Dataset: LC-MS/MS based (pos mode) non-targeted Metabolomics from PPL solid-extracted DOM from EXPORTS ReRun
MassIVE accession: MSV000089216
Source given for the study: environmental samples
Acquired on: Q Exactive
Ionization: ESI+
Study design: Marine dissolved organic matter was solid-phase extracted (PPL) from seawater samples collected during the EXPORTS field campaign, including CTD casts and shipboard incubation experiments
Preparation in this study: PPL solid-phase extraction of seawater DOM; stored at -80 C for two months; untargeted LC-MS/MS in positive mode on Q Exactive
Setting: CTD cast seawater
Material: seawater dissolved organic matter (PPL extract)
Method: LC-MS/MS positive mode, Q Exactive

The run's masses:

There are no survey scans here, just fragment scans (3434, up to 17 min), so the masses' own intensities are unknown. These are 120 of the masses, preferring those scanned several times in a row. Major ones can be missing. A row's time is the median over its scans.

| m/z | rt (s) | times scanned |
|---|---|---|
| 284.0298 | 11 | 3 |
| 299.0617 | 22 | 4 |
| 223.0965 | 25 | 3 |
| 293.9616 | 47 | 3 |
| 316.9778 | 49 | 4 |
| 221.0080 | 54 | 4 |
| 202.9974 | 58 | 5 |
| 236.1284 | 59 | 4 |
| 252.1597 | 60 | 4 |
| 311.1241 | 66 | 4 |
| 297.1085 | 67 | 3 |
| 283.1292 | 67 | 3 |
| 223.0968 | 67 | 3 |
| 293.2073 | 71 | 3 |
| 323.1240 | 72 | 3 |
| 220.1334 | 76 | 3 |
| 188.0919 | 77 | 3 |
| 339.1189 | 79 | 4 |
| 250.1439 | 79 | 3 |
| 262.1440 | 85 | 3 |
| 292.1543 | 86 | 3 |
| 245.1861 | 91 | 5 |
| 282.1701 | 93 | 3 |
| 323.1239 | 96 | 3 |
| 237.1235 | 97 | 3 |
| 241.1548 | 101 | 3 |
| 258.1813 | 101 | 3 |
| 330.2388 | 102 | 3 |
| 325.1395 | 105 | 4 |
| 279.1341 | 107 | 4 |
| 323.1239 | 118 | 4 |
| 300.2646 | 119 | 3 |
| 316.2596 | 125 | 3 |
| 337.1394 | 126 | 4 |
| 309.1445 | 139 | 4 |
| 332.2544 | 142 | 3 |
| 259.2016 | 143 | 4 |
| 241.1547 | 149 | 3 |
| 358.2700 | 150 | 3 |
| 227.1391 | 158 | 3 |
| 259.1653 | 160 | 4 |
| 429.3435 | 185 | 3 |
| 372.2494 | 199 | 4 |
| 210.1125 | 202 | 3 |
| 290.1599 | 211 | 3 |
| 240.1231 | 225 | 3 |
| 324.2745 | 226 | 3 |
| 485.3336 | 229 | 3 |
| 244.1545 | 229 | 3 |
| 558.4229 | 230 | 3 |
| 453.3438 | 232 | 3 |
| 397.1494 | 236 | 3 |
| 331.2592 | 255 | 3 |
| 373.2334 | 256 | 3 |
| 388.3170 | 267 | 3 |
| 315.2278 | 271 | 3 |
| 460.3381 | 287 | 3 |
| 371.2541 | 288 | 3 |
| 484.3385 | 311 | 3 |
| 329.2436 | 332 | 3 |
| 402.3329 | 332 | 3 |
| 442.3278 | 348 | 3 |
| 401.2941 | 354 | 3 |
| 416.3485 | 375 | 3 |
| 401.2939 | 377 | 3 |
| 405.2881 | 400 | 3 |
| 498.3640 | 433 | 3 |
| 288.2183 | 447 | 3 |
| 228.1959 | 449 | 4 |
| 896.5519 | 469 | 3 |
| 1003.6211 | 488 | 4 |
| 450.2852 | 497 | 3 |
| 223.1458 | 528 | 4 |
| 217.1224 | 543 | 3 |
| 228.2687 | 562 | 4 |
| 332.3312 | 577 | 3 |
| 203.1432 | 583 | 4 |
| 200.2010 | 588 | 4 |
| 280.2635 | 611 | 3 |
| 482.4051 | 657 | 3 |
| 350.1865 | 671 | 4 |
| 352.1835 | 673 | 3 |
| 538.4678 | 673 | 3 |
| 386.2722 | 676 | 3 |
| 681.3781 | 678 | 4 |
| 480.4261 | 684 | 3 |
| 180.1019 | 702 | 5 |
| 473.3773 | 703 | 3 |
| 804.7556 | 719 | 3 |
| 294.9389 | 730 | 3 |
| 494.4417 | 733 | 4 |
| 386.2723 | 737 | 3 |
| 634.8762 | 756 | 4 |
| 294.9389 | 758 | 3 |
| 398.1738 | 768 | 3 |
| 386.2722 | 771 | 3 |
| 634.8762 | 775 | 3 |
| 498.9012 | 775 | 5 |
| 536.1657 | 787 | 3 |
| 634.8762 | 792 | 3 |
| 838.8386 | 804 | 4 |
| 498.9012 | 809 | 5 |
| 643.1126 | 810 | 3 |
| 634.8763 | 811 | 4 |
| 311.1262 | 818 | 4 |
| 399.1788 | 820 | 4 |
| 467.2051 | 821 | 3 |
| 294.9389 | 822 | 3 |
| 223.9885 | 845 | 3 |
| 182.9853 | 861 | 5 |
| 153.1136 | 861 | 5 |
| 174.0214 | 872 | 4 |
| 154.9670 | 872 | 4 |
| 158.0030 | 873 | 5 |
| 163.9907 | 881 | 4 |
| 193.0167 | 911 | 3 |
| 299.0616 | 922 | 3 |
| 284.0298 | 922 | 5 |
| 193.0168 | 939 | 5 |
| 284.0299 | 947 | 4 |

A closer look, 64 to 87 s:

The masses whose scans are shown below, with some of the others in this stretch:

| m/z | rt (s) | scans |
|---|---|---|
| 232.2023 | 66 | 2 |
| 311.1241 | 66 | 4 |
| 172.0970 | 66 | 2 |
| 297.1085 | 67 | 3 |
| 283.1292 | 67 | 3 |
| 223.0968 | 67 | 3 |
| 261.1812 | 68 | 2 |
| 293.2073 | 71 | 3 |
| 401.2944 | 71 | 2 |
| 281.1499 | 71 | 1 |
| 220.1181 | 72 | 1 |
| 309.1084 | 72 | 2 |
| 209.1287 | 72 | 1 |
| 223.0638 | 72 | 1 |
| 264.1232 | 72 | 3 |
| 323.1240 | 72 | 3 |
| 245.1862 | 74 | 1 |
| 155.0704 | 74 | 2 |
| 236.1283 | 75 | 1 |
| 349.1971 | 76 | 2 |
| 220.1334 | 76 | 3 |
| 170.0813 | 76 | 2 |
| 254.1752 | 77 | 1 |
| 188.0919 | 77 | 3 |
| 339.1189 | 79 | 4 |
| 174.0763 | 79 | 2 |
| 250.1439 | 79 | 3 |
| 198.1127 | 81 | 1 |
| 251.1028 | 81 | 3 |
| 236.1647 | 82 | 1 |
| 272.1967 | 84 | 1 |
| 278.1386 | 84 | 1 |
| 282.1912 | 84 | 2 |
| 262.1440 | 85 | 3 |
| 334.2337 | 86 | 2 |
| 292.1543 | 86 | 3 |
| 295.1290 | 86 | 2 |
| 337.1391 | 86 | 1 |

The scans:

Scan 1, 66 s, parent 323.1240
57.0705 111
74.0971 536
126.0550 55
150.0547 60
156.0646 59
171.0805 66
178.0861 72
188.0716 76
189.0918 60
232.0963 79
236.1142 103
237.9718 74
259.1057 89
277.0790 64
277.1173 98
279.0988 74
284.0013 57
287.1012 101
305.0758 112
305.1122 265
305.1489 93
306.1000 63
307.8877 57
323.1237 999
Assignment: Tentative composition C15H19N2O6+.

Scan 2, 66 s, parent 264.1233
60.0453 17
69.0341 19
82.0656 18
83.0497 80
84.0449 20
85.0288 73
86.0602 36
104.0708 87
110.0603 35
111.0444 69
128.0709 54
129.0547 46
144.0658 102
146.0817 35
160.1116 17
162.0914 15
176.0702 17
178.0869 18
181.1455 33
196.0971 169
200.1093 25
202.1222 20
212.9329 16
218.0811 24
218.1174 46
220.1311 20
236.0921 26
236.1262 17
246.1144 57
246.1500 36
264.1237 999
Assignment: Composition C14H18NO4+; not identified further.
Peak formulas, by exact mass: 60.0453 C2H6NO+; 69.0341 C4H5O+; 82.0656 C5H8N+; 83.0497 C5H7O+; 84.0449 C4H6NO+; 85.0288 C4H5O2+; 86.0602 C4H8NO+; 104.0708 C4H10NO2+; 110.0603 C6H8NO+; 111.0444 C6H7O2+; 128.0709 C6H10NO2+; 129.0547 C6H9O3+; 144.0658 C6H10NO3+; 146.0817 C6H12NO3+; 160.1116 C11H14N+; 162.0914 C10H12NO+; 176.0702 C10H10NO2+ loss of C4H8O2; 178.0869 C10H12NO2+ loss of C4H6O2; 196.0971 C10H14NO3+ loss of C4H4O; 202.1222 C13H16NO+ loss of CH2O3; 218.0811 C12H12NO3+ loss of C2H6O; 218.1174 C13H16NO2+ loss of CH2O2; 236.0921 C12H14NO4+ loss of C2H4; 264.1237 precursor

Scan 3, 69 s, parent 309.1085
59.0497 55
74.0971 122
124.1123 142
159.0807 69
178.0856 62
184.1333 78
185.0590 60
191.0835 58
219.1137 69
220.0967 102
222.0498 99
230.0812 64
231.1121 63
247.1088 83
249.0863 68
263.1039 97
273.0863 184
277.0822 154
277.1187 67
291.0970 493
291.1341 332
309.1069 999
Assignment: Mass differences fit CH4O to 277.0822, CH2O2 to 263.1039. Fragments with one fitting formula: 124.1123 C8H14N+, 74.0971 C4H12N+, 59.0497 C3H7O+.

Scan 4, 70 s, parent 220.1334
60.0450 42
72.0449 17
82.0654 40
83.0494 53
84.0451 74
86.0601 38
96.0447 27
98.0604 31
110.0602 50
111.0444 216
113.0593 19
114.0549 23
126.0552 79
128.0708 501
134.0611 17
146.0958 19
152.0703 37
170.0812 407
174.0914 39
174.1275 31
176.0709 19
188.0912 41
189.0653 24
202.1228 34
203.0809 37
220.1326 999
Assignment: Ion C13H18NO2+, likely [M+H]+ of C13H17NO2; structure open.
Peak formulas, by exact mass: 60.0450 C2H6NO+; 82.0654 C5H8N+; 83.0494 C5H7O+; 84.0451 C4H6NO+; 86.0601 C4H8NO+; 96.0447 C5H6NO+; 98.0604 C5H8NO+; 110.0602 C6H8NO+; 111.0444 C6H7O2+; 114.0549 C5H8NO2+; 126.0552 C6H8NO2+ loss of C7H10; 128.0708 C6H10NO2+ loss of C7H8; 152.0703 C8H10NO2+ loss of C5H8; 174.0914 C11H12NO+ loss of C2H6O; 174.1275 C12H16N+ loss of CH2O2; 202.1228 C13H16NO+ loss of H2O; 220.1326 precursor

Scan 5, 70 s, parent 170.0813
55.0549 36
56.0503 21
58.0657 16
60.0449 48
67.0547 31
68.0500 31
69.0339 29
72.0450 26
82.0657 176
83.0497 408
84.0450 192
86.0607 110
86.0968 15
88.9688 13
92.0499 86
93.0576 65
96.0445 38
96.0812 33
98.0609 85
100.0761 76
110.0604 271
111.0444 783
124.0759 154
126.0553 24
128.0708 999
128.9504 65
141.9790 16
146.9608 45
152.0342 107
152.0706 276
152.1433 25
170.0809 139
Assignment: Level 3: related to the [M+H]+ ion of 2-Acetamidophenol, CC(=O)Nc1ccccc1O, with +H2O (+18.0106 Da). Ion formula C8H12NO3+. The formula is firmer than the structure.
Peak formulas, by exact mass: 67.0547 C5H7+; 82.0657 C5H8N+ loss of C3H4O3; 83.0497 C5H7O+ loss of C3H5NO2; 92.0499 C6H6N+ loss of C2H6O3; 98.0609 C5H8NO+ loss of C3H4O2; 100.0761 C5H10NO+ loss of C3H2O2; 110.0604 C6H8NO+ loss of C2H4O2; 111.0444 C6H7O2+ loss of C2H5NO; 128.0708 C6H10NO2+ loss of C2H2O; 152.0706 C8H10NO2+ loss of H2O; 170.0809 precursor

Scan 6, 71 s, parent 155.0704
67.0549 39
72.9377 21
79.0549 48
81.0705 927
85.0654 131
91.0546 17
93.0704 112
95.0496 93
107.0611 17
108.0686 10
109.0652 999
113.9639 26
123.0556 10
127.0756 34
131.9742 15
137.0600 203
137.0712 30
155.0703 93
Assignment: Ion C8H11O3+, likely [M+H]+ of C8H10O3; structure open.
Peak formulas, by exact mass: 79.0549 C6H7+ loss of C2H4O3; 81.0705 C6H9+ loss of C2H2O3; 85.0654 C5H9O+ loss of C3H2O2; 93.0704 C7H9+ loss of CH2O3; 95.0496 C6H7O+ loss of C2H4O2; 109.0652 C7H9O+ loss of CH2O2; 137.0600 C8H9O2+ loss of H2O; 155.0703 precursor

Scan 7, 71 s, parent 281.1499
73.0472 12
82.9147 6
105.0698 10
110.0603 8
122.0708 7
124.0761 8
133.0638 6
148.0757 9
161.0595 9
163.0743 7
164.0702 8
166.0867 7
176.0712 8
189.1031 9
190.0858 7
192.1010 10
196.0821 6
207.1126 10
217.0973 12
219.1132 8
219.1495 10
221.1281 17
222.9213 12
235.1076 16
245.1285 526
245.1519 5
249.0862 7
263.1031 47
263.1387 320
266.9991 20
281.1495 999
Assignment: Composition C14H21N2O4+; not identified further.
Candidates for C14H20N2O4 [M+H]+, with the chance of each: 16% NCCCC(NC(Cc1ccccc1)C(=O)O)C(=O)O; 9% 2,5-bis(propylamino)terephthalic acid, CCCNc1cc(C(=O)O)c(NCCC)cc1C(=O)O; 75% not listed
Peak formulas, by exact mass: 245.1285 C14H17N2O2+ loss of 2 H2O; 281.1495 precursor

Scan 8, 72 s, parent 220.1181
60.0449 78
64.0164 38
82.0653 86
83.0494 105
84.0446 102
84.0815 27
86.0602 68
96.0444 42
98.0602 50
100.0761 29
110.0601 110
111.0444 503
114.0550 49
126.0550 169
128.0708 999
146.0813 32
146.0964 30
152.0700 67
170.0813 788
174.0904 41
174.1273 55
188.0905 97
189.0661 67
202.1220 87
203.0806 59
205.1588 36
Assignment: Ion C9H18NO5+, likely [M+H]+ of C9H17NO5; structure open.
Peak formulas, by exact mass: 60.0449 C2H6NO+; 82.0653 C5H8N+; 83.0494 C5H7O+; 84.0446 C4H6NO+; 86.0602 C4H8NO+; 96.0444 C5H6NO+; 98.0602 C5H8NO+; 110.0601 C6H8NO+; 111.0444 C6H7O2+; 114.0550 C5H8NO2+; 126.0550 C6H8NO2+; 128.0708 C6H10NO2+ loss of C3H8O3; 170.0813 C8H12NO3+

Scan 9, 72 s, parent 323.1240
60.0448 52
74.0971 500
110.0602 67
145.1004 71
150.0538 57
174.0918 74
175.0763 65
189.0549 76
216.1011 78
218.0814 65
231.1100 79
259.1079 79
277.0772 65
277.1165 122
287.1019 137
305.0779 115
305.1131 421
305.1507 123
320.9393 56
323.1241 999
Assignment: Composition C15H19N2O6+; not identified further.

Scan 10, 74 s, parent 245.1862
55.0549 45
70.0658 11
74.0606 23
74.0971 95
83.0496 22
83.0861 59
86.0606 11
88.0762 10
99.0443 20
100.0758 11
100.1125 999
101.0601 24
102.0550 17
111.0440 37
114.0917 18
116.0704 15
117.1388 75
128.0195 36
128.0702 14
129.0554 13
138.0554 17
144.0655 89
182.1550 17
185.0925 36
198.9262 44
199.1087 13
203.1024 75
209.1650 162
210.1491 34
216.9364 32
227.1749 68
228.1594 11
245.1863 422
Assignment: Ion C12H25N2O3+, likely [M+H]+ of C12H24N2O3; structure open.
Candidates for C12H24N2O3 [M+H]+, with the chance of each: 19% 6-(6-aminohexylamino)-6-oxohexanoic acid, NCCCCCCNC(=O)CCCCC(=O)O (in silico); 81% not listed
Peak formulas, by exact mass: 55.0549 C4H7+; 74.0971 C4H12N+; 83.0861 C6H11+; 100.1125 C6H14N+; 117.1388 C6H17N2+; 144.0655 C6H10NO3+; 209.1650 C12H21N2O+ loss of 2 H2O; 245.1863 precursor

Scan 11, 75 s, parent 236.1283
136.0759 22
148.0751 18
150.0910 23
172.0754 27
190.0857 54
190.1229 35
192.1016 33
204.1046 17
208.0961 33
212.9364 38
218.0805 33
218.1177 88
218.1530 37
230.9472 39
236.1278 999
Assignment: Ion C13H18NO3+, likely [M+H]+ of C13H17NO3; structure open.

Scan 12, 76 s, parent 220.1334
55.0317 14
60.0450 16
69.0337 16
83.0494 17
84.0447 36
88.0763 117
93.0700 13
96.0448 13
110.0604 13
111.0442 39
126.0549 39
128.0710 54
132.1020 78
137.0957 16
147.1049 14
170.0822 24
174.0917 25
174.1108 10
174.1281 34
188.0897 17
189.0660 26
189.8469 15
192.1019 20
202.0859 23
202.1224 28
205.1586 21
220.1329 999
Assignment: Composition C13H18NO2+; not identified further.
Peak formulas, by exact mass: 60.0450 C2H6NO+; 69.0337 C4H5O+; 83.0494 C5H7O+; 84.0447 C4H6NO+; 88.0763 C4H10NO+; 93.0700 C7H9+; 96.0448 C5H6NO+; 110.0604 C6H8NO+; 111.0442 C6H7O2+; 126.0549 C6H8NO2+ loss of C7H10; 128.0710 C6H10NO2+ loss of C7H8; 132.1020 C6H14NO2+ loss of C7H4; 137.0957 C9H13O+ loss of C4H5NO; 147.1049 C10H13N+•; 174.0917 C11H12NO+ loss of C2H6O; 174.1281 C12H16N+ loss of CH2O2; 192.1019 C11H14NO2+ loss of C2H4; 202.1224 C13H16NO+ loss of H2O; 220.1329 precursor

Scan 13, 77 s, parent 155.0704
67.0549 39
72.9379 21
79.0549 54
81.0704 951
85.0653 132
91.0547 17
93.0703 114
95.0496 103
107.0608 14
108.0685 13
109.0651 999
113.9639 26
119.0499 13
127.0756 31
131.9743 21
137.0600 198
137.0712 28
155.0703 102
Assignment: Ion C8H11O3+, likely [M+H]+ of C8H10O3; structure open.
Peak formulas, by exact mass: 79.0549 C6H7+ loss of C2H4O3; 81.0704 C6H9+ loss of C2H2O3; 85.0653 C5H9O+ loss of C3H2O2; 93.0703 C7H9+ loss of CH2O3; 95.0496 C6H7O+ loss of C2H4O2; 109.0651 C7H9O+ loss of CH2O2; 137.0600 C8H9O2+ loss of H2O; 155.0703 precursor

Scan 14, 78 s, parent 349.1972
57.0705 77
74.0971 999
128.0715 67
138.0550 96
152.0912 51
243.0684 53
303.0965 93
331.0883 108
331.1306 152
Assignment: Fragments with one fitting formula: 138.0550 C7H8NO2+, 74.0971 C4H12N+. Formula candidates: C15H29N2O7+, score 0.25.

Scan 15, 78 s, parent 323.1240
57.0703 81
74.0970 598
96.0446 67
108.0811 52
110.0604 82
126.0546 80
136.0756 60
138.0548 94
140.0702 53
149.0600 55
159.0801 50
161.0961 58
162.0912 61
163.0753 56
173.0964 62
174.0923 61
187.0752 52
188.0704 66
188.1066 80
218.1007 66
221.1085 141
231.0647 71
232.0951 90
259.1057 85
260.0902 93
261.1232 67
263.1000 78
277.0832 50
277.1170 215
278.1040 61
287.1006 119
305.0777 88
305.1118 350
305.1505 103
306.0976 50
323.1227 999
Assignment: Mass differences fit CH3NO to 278.1040. Fragments with one fitting formula: 161.0961 C11H13O+, 110.0604 C6H8NO+, 108.0811 C7H10N+, 96.0446 C5H6NO+, 74.0970 C4H12N+, 57.0703 C4H9+.

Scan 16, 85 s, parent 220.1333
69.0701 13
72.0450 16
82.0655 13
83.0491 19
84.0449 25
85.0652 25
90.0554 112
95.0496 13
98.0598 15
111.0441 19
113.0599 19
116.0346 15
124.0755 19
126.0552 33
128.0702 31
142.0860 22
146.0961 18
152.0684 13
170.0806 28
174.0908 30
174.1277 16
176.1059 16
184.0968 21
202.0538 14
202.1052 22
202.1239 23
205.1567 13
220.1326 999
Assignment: Ion C13H18NO2+, likely [M+H]+ of C13H17NO2; structure open.
Peak formulas, by exact mass: 69.0701 C5H9+; 72.0450 C3H6NO+; 82.0655 C5H8N+; 83.0491 C5H7O+; 84.0449 C4H6NO+; 85.0652 C5H9O+; 90.0554 C3H8NO2+; 95.0496 C6H7O+; 98.0598 C5H8NO+; 111.0441 C6H7O2+; 113.0599 C6H9O2+; 124.0755 C7H10NO+ loss of C6H8O; 126.0552 C6H8NO2+ loss of C7H10; 128.0702 C6H10NO2+ loss of C7H8; 142.0860 C7H12NO2+ loss of C6H6; 146.0961 C10H12N+ loss of C3H6O2; 174.1277 C12H16N+ loss of CH2O2; 202.1239 C13H16NO+ loss of H2O; 220.1326 precursor

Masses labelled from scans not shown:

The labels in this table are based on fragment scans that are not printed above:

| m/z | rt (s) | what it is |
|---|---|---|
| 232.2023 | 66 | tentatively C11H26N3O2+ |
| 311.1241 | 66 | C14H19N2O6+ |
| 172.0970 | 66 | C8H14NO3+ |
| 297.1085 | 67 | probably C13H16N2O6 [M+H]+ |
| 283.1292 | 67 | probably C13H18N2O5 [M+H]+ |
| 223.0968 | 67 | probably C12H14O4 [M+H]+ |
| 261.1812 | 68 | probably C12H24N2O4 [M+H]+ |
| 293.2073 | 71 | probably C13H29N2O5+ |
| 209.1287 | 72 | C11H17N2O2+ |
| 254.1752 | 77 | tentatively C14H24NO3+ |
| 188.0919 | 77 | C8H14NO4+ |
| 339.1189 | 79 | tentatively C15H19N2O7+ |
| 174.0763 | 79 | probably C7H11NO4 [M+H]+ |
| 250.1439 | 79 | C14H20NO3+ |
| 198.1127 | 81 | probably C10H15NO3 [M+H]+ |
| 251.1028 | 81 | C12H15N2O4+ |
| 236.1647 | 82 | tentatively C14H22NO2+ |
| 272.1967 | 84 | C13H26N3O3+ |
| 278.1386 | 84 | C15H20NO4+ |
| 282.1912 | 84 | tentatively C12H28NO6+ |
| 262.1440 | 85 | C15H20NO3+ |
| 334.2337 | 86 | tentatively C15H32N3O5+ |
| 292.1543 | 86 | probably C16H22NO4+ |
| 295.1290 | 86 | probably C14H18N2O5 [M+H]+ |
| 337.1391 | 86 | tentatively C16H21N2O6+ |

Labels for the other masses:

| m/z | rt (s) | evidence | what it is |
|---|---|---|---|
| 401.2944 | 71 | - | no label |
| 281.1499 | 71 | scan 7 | C14H21N2O4+ |
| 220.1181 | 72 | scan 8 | probably C9H17NO5 [M+H]+ |
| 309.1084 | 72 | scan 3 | no label |
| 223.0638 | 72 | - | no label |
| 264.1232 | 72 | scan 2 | C14H18NO4+ |
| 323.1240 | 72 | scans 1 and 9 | tentatively C15H19N2O6+ |
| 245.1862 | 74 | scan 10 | probably C12H24N2O3 [M+H]+ |
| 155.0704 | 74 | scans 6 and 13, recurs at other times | probably C8H10O3 [M+H]+ (perhaps background, or a peak's tail) |
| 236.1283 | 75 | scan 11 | probably C13H17NO3 [M+H]+ |
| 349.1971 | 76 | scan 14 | no label |
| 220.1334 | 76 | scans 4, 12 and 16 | probably C13H17NO2 [M+H]+ |
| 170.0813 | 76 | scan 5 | C8H12NO3+ |